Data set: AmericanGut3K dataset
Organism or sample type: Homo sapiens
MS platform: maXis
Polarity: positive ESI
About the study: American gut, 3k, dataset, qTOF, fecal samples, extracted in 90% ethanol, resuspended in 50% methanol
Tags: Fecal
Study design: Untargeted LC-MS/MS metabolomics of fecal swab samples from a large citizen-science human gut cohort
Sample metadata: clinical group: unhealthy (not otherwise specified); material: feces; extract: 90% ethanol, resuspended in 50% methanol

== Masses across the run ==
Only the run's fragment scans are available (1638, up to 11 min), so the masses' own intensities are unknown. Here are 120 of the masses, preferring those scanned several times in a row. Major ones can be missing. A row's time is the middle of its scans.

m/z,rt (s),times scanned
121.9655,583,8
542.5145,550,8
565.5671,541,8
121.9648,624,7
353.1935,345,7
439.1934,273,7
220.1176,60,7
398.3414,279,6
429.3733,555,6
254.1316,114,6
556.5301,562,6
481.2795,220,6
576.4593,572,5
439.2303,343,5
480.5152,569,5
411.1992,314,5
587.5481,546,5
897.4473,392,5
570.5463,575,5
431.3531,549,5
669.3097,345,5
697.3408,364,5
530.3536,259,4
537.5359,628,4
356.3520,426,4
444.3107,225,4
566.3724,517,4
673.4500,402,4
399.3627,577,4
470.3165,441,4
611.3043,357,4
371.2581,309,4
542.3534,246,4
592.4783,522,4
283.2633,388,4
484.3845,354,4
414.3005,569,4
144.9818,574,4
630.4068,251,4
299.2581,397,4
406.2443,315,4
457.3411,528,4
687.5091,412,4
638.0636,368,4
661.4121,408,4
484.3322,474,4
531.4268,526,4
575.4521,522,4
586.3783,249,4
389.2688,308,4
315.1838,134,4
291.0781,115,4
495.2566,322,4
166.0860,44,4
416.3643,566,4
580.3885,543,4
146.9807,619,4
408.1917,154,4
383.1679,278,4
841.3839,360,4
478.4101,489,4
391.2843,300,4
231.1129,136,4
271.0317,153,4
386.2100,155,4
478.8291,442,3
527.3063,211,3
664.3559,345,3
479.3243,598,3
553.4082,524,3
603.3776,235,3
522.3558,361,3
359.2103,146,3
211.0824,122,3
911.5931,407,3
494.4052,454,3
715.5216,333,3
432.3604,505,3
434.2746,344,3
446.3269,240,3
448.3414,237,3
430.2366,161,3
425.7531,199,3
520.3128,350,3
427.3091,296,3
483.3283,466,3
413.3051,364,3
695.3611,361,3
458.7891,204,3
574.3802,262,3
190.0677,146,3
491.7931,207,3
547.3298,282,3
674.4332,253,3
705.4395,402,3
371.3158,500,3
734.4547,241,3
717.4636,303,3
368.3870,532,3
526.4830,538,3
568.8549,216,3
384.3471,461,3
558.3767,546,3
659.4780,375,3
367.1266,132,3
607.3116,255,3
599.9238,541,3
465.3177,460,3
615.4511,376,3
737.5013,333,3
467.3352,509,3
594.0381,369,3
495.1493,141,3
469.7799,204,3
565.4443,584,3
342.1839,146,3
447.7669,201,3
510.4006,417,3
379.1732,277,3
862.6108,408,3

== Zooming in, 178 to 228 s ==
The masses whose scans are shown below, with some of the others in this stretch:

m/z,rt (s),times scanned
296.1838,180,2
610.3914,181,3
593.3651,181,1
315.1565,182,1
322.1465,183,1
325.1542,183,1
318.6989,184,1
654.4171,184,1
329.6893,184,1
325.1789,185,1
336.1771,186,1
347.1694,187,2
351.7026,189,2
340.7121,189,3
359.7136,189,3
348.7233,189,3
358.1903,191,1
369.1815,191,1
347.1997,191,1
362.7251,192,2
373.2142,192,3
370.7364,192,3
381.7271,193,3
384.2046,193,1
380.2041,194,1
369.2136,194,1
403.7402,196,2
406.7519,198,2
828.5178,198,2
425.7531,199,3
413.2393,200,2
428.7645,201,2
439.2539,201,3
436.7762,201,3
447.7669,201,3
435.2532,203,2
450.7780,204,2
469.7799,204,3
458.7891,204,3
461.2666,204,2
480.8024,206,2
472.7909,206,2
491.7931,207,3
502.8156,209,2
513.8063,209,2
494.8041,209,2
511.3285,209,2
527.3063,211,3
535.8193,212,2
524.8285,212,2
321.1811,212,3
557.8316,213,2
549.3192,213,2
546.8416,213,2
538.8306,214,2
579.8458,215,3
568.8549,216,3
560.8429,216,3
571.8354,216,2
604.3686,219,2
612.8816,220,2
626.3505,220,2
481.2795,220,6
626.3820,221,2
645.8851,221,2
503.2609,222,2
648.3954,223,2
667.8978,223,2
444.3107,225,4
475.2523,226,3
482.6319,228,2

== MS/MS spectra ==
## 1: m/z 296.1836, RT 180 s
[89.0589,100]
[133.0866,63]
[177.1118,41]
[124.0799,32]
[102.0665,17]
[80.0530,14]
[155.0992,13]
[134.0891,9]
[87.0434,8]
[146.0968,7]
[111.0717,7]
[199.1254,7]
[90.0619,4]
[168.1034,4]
Tentative composition C16H26NO4+. This scan alone may not settle the call. Confidence 0.64.
Annotated peaks:
87.0434 = C4H7O2+
146.0968 = C10H12N+

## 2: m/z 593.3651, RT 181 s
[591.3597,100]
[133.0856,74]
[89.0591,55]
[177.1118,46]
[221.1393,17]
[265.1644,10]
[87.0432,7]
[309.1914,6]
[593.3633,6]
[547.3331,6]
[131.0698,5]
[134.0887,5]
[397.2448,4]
Small ions: 89.0591 C4H9O2+, 87.0432 C4H7O2+. Commonly read as 89.0591 (polyethylene glycol unit), though other structures fit.

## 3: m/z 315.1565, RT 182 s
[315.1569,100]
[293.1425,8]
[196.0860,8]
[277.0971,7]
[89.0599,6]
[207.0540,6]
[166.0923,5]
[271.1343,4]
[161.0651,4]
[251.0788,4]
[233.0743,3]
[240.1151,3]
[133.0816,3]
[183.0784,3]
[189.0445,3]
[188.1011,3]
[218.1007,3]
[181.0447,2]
Small ions: 89.0599 C4H9O2+. Commonly read as 89.0599 (polyethylene glycol unit), though other structures fit.

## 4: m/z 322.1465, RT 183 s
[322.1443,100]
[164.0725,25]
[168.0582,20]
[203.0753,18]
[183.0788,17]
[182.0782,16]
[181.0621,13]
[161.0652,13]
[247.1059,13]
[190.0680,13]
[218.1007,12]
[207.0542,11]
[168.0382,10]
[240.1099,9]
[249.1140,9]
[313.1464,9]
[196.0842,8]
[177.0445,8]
Unknown.

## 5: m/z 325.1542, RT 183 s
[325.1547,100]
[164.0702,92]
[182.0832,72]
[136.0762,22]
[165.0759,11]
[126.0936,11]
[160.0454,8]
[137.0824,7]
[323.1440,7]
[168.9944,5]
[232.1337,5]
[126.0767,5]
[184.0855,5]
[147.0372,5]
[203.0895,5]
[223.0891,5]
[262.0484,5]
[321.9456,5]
Likely formula C19H20N2O3 ([M+H]+, ion C19H21N2O3+). This scan alone may not settle the call. Confidence 0.77.
Annotated peaks:
136.0762 = C8H10NO+
164.0702 = C9H10NO2+
182.0832 = C12H10N2+•
232.1337 = C14H18NO2+ (loss of C5H3NO)
325.1547 = precursor

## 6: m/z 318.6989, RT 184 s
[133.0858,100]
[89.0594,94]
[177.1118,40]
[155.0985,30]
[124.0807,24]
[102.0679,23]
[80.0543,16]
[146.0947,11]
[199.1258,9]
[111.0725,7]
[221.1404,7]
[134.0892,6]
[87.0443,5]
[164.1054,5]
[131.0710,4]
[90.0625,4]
Small ions: 89.0594 C4H9O2+, 87.0443 C4H7O2+. Commonly read as 89.0594 (polyethylene glycol unit), though other structures fit.

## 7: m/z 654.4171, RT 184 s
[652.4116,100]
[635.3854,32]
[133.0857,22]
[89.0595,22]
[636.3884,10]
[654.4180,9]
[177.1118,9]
[M+NH4]+ of C28H58O15, probably HO-PEG14-OH, OCCOCCOCCOCCOCCOCCOCCOCCOCCOCCOCCOCCOCCOCCO. Confidence 0.74. Class: Organooxygen compounds. What was isolated is the M+2 isotope of that ion.

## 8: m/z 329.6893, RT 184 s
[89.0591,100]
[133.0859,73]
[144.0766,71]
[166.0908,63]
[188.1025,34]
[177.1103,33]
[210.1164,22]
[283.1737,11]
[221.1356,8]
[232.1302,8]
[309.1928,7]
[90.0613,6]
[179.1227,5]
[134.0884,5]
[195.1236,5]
Small ions: 89.0591 C4H9O2+. Commonly read as 89.0591 (polyethylene glycol unit), though other structures fit.

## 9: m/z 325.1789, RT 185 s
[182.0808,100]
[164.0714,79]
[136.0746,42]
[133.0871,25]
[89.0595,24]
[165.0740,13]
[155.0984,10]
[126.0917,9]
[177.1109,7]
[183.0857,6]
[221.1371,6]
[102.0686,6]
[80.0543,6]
Tentative composition C19H26NaO3+. This ion alone may not settle the call. Much of the strong signal is not assigned to this ion.

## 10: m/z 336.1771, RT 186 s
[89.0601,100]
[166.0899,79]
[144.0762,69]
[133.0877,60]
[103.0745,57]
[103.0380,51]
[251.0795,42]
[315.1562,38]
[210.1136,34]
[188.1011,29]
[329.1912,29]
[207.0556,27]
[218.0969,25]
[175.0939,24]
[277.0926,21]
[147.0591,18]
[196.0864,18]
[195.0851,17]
Small ions: 144.0762 C5H10N3O2+, 103.0380 C4H7O3+, 89.0601 C4H9O2+. Commonly read as 89.0601 (polyethylene glycol unit), though other structures fit.

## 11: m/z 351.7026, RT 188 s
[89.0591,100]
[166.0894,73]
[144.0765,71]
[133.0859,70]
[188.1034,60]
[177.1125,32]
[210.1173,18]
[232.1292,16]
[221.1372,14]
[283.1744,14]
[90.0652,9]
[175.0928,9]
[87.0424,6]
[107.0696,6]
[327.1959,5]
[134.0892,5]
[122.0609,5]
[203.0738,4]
Small ions: 107.0696 C4H11O3+, 89.0591 C4H9O2+. Commonly read as 89.0591 (polyethylene glycol unit), though other structures fit.

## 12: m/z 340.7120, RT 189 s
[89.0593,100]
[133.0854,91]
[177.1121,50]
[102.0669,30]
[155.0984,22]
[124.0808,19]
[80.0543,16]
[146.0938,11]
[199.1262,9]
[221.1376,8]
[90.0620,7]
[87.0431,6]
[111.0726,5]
Small ions: 89.0593 C4H9O2+, 87.0431 C4H7O2+. Commonly read as 89.0593 (polyethylene glycol unit), though other structures fit.

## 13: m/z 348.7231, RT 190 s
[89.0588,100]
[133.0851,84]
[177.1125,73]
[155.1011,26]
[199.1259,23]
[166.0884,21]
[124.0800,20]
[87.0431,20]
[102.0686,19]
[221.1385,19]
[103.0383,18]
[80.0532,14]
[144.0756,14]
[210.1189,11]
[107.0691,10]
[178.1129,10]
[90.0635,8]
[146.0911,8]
Small ions: 146.0911 C5H12N3O2+, 144.0756 C5H10N3O2+, 107.0691 C4H11O3+, 103.0383 C4H7O3+, 89.0588 C4H9O2+, 87.0431 C4H7O2+. Commonly read as 89.0588 (polyethylene glycol unit), though other structures fit.

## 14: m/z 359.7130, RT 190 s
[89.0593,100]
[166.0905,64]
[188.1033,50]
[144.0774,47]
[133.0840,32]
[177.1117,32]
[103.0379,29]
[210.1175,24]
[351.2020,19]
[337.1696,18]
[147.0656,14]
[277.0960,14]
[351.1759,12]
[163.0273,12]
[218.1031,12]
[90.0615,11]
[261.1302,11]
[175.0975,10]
Small ions: 103.0379 C4H7O3+, 89.0593 C4H9O2+. Commonly read as 89.0593 (polyethylene glycol unit), though other structures fit.

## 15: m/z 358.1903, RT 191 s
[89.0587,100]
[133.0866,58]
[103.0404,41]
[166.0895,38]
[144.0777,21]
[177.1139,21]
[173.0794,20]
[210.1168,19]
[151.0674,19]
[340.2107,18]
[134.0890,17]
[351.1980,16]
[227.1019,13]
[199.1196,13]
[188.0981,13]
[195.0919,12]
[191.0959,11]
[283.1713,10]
Small ions: 89.0587 C4H9O2+. Commonly read as 89.0587 (polyethylene glycol unit), though other structures fit.

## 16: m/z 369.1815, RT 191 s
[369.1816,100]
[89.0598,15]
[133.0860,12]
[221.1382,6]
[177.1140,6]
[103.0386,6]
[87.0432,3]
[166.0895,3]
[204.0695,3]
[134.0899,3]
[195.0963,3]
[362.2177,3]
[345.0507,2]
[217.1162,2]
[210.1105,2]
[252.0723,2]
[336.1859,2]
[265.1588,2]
Tentative composition C21H25N2O4+. Confidence 0.60.
Annotated peaks:
87.0432 = C4H7O2+
103.0386 = C4H7O3+
265.1588 = C19H21O+
369.1816 = precursor

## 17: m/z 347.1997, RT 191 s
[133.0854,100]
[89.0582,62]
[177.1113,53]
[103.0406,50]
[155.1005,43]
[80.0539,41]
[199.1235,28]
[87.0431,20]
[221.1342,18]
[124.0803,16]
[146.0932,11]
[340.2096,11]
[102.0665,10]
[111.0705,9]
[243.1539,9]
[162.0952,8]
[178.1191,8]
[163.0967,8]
Likely magnesium adduct ion: MgC18H31N2OS+. Confidence 0.64.

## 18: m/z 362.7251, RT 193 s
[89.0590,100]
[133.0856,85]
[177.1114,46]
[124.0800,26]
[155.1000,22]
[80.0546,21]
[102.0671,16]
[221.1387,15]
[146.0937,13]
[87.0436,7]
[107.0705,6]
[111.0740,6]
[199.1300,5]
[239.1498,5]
Small ions: 107.0705 C4H11O3+, 89.0590 C4H9O2+, 87.0436 C4H7O2+. Commonly read as 89.0590 (polyethylene glycol unit), though other structures fit.

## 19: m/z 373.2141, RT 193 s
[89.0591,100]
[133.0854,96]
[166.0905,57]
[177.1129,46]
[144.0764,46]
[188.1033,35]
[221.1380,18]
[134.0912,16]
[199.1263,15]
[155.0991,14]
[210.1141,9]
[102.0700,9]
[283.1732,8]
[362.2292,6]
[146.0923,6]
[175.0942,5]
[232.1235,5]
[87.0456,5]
Likely magnesium adduct ion: MgC11H33N4O8+. Confidence 0.58.

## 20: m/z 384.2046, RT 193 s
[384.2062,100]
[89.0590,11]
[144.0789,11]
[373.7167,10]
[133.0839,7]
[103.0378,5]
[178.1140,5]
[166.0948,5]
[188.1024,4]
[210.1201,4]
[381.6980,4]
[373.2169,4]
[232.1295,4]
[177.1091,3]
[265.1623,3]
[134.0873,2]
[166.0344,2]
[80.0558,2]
Small ions: 103.0378 C4H7O3+, 89.0590 C4H9O2+. Commonly read as 89.0590 (polyethylene glycol unit), though other structures fit.

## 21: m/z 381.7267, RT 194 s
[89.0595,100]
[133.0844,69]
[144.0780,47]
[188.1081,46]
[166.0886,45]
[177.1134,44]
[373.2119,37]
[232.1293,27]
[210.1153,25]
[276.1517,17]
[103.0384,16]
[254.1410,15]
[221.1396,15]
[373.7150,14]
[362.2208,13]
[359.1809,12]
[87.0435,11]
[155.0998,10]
Small ions: 103.0384 C4H7O3+, 89.0595 C4H9O2+, 87.0435 C4H7O2+. Commonly read as 89.0595 (polyethylene glycol unit), though other structures fit.

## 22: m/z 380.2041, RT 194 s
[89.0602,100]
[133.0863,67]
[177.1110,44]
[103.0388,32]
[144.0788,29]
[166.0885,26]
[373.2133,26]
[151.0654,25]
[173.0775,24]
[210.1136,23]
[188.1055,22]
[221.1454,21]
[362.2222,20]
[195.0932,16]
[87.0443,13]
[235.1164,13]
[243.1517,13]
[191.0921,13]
Likely magnesium adduct ion: MgC17H30N3O5+. Confidence 0.62.

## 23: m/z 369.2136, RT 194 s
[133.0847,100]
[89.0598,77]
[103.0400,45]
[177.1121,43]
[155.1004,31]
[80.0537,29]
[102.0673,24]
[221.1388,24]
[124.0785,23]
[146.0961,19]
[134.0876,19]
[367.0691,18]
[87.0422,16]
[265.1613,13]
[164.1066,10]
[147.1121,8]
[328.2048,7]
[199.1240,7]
Likely magnesium adduct ion: MgC15H36NO5Cl+. Confidence 0.52.

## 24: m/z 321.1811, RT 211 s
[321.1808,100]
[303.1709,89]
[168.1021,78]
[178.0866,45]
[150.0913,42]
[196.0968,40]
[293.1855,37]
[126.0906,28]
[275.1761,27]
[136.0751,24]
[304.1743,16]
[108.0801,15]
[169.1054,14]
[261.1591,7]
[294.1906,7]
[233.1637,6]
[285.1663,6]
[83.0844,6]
Likely formula C17H24N2O4 ([M+H]+, ion C17H25N2O4+). Confidence 0.90.
Annotated peaks:
83.0844 = C6H11+
108.0801 = C7H10N+
126.0906 = C7H12NO+
136.0751 = C8H10NO+
150.0913 = C9H12NO+
168.1021 = C9H14NO2+
178.0866 = C10H12NO2+
196.0968 = C10H14NO3+
233.1637 = C14H21N2O+ (loss of C3H4O3)
261.1591 = C15H21N2O2+ (loss of C2H4O2)
275.1761 = C16H23N2O2+ (loss of CH2O2)
293.1855 = C16H25N2O3+ (loss of CO)
303.1709 = C17H23N2O3+ (loss of H2O)
321.1808 = precursor

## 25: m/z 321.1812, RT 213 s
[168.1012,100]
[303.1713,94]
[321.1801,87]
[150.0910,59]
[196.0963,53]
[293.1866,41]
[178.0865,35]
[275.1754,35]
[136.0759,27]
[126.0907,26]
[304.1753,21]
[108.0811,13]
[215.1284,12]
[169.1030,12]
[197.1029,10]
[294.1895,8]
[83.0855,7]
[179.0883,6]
Likely formula C17H24N2O4 ([M+H]+, ion C17H25N2O4+). Confidence 0.89.
Annotated peaks:
83.0855 = C6H11+
108.0811 = C7H10N+
126.0907 = C7H12NO+
136.0759 = C8H10NO+
150.0910 = C9H12NO+
168.1012 = C9H14NO2+
178.0865 = C10H12NO2+
196.0963 = C10H14NO3+
215.1284 = C11H19O4+
275.1754 = C16H23N2O2+ (loss of CH2O2)
293.1866 = C16H25N2O3+ (loss of CO)
303.1713 = C17H23N2O3+ (loss of H2O)
321.1801 = precursor

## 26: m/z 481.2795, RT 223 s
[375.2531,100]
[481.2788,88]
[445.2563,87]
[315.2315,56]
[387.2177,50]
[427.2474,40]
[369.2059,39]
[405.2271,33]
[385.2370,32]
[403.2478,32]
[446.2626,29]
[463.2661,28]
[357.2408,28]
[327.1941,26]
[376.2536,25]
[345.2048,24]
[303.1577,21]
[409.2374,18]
Likely formula C26H40O8 ([M+H]+, ion C26H41O8+). Confidence 0.79.
Annotated peaks:
303.1577 = C18H23O4+
315.2315 = C21H31O2+
345.2048 = C21H29O4+
357.2408 = C23H33O3+
369.2059 = C23H29O4+
375.2531 = C23H35O4+
385.2370 = C24H33O4+
387.2177 = C23H31O5+
403.2478 = C24H35O5+ (loss of C2H6O3)
405.2271 = C23H33O6+ (loss of C3H8O2)
409.2374 = C26H33O4+
427.2474 = C26H35O5+ (loss of 3 H2O)
445.2563 = C26H37O6+ (loss of 2 H2O)
463.2661 = C26H39O7+ (loss of H2O)
481.2788 = precursor

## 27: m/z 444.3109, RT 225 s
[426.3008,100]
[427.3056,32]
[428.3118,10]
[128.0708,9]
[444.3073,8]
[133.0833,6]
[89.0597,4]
Likely formula C27H41NO4 ([M+H]+, ion C27H42NO4+). Confidence 0.90.
Annotated peaks:
128.0708 = C6H10NO2+
426.3008 = C27H40NO3+ (loss of H2O)
444.3073 = precursor

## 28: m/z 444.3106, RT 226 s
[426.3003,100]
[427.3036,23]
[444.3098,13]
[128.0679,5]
Likely formula C27H41NO4 ([M+H]+, ion C27H42NO4+). Confidence 0.92.
Annotated peaks:
426.3003 = C27H40NO3+ (loss of H2O)
444.3098 = precursor

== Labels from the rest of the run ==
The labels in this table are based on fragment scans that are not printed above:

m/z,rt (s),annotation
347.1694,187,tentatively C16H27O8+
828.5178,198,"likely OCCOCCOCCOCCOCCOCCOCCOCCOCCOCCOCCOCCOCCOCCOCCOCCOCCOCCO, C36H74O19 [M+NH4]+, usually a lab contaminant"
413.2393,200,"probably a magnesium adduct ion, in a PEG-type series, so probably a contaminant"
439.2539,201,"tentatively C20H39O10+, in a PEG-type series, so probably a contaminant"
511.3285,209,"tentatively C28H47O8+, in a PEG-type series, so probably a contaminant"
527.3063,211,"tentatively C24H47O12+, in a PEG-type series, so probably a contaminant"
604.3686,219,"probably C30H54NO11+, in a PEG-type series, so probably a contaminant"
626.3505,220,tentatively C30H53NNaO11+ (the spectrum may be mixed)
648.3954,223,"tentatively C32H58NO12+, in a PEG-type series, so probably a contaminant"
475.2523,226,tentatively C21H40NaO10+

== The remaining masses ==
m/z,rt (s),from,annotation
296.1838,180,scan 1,tentatively C16H26NO4+
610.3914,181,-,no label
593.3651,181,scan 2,no label
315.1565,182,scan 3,no label
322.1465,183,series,"probably an ethoxylated polymer, in a series 44.026 Da apart in neutral mass"
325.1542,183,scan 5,probably C19H20N2O3 [M+H]+
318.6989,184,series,"probably an ethoxylated polymer, in a series 44.026 Da apart in neutral mass"
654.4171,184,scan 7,perhaps an isotope peak of C28H62NO15+
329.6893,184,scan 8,no label
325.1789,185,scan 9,tentatively C19H26NaO3+ (the spectrum may be mixed)
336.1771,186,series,"probably an ethoxylated polymer, in a series 44.026 Da apart in neutral mass"
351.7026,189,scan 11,no label
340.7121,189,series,"probably an ethoxylated polymer, in a series 44.026 Da apart in neutral mass"
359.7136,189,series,"probably an ethoxylated polymer, in a series 44.026 Da apart in neutral mass"
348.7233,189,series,"probably an ethoxylated polymer, in a series 44.026 Da apart in neutral mass"
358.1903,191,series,"probably an ethoxylated polymer, in a series 44.026 Da apart in neutral mass"
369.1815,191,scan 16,tentatively C21H25N2O4+
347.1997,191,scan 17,"probably a magnesium adduct ion, in a PEG-type series, so probably a contaminant"
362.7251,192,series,"probably an ethoxylated polymer, in a series 44.026 Da apart in neutral mass"
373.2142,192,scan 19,probably a magnesium adduct ion
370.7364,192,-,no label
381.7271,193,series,"probably an ethoxylated polymer, in a series 44.026 Da apart in neutral mass"
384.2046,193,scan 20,no label
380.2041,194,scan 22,"probably a magnesium adduct ion, in a PEG-type series, so probably a contaminant"
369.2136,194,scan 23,"probably a magnesium adduct ion, in a PEG-type series, so probably a contaminant"
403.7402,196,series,"probably an ethoxylated polymer, in a series 44.026 Da apart in neutral mass"
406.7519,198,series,"probably an ethoxylated polymer, in a series 44.026 Da apart in neutral mass"
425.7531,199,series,"probably an ethoxylated polymer, in a series 44.026 Da apart in neutral mass"
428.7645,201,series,"probably an ethoxylated polymer, in a series 44.026 Da apart in neutral mass"
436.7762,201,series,"probably an ethoxylated polymer, in a series 44.026 Da apart in neutral mass"
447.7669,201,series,"probably an ethoxylated polymer, in a series 44.026 Da apart in neutral mass"
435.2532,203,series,"probably an ethoxylated polymer, in a series 44.026 Da apart in neutral mass"
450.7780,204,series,"probably an ethoxylated polymer, in a series 44.026 Da apart in neutral mass"
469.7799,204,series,"probably an ethoxylated polymer, in a series 44.026 Da apart in neutral mass"
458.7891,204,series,"probably an ethoxylated polymer, in a series 44.026 Da apart in neutral mass"
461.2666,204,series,"probably an ethoxylated polymer, in a series 44.026 Da apart in neutral mass"
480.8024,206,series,"probably an ethoxylated polymer, in a series 44.026 Da apart in neutral mass"
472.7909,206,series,"probably an ethoxylated polymer, in a series 44.026 Da apart in neutral mass"
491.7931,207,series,"probably an ethoxylated polymer, in a series 44.026 Da apart in neutral mass"
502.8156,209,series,"probably an ethoxylated polymer, in a series 44.026 Da apart in neutral mass"
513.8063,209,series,"probably an ethoxylated polymer, in a series 44.026 Da apart in neutral mass"
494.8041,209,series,"probably an ethoxylated polymer, in a series 44.026 Da apart in neutral mass"
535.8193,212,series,"probably an ethoxylated polymer, in a series 44.026 Da apart in neutral mass"
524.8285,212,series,"probably an ethoxylated polymer, in a series 44.026 Da apart in neutral mass"
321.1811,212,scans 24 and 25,probably C17H24N2O4 [M+H]+
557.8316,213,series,"probably an ethoxylated polymer, in a series 44.026 Da apart in neutral mass"
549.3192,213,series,"probably an ethoxylated polymer, in a series 44.026 Da apart in neutral mass"
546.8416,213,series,"probably an ethoxylated polymer, in a series 44.026 Da apart in neutral mass"
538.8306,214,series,"probably an ethoxylated polymer, in a series 44.026 Da apart in neutral mass"
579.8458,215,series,"probably an ethoxylated polymer, in a series 44.026 Da apart in neutral mass"
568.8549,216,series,"probably an ethoxylated polymer, in a series 44.026 Da apart in neutral mass"
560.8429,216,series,"probably an ethoxylated polymer, in a series 44.026 Da apart in neutral mass"
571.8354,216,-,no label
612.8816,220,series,"probably an ethoxylated polymer, in a series 44.026 Da apart in neutral mass"
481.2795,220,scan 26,probably C26H40O8 [M+H]+
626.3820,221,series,"probably an ethoxylated polymer, in a series 44.026 Da apart in neutral mass"
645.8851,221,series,"probably an ethoxylated polymer, in a series 44.026 Da apart in neutral mass"
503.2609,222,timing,probably [M+Na]+ of the molecule that gives 481.2795 (C26H40O8)
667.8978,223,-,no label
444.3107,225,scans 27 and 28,probably C27H41NO4 [M+H]+
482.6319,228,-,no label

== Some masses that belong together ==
- At 220 s, 2 masses probably come from one molecule, C26H40O8: 481.2795 [M+H]+ and 503.2609 [M+Na]+.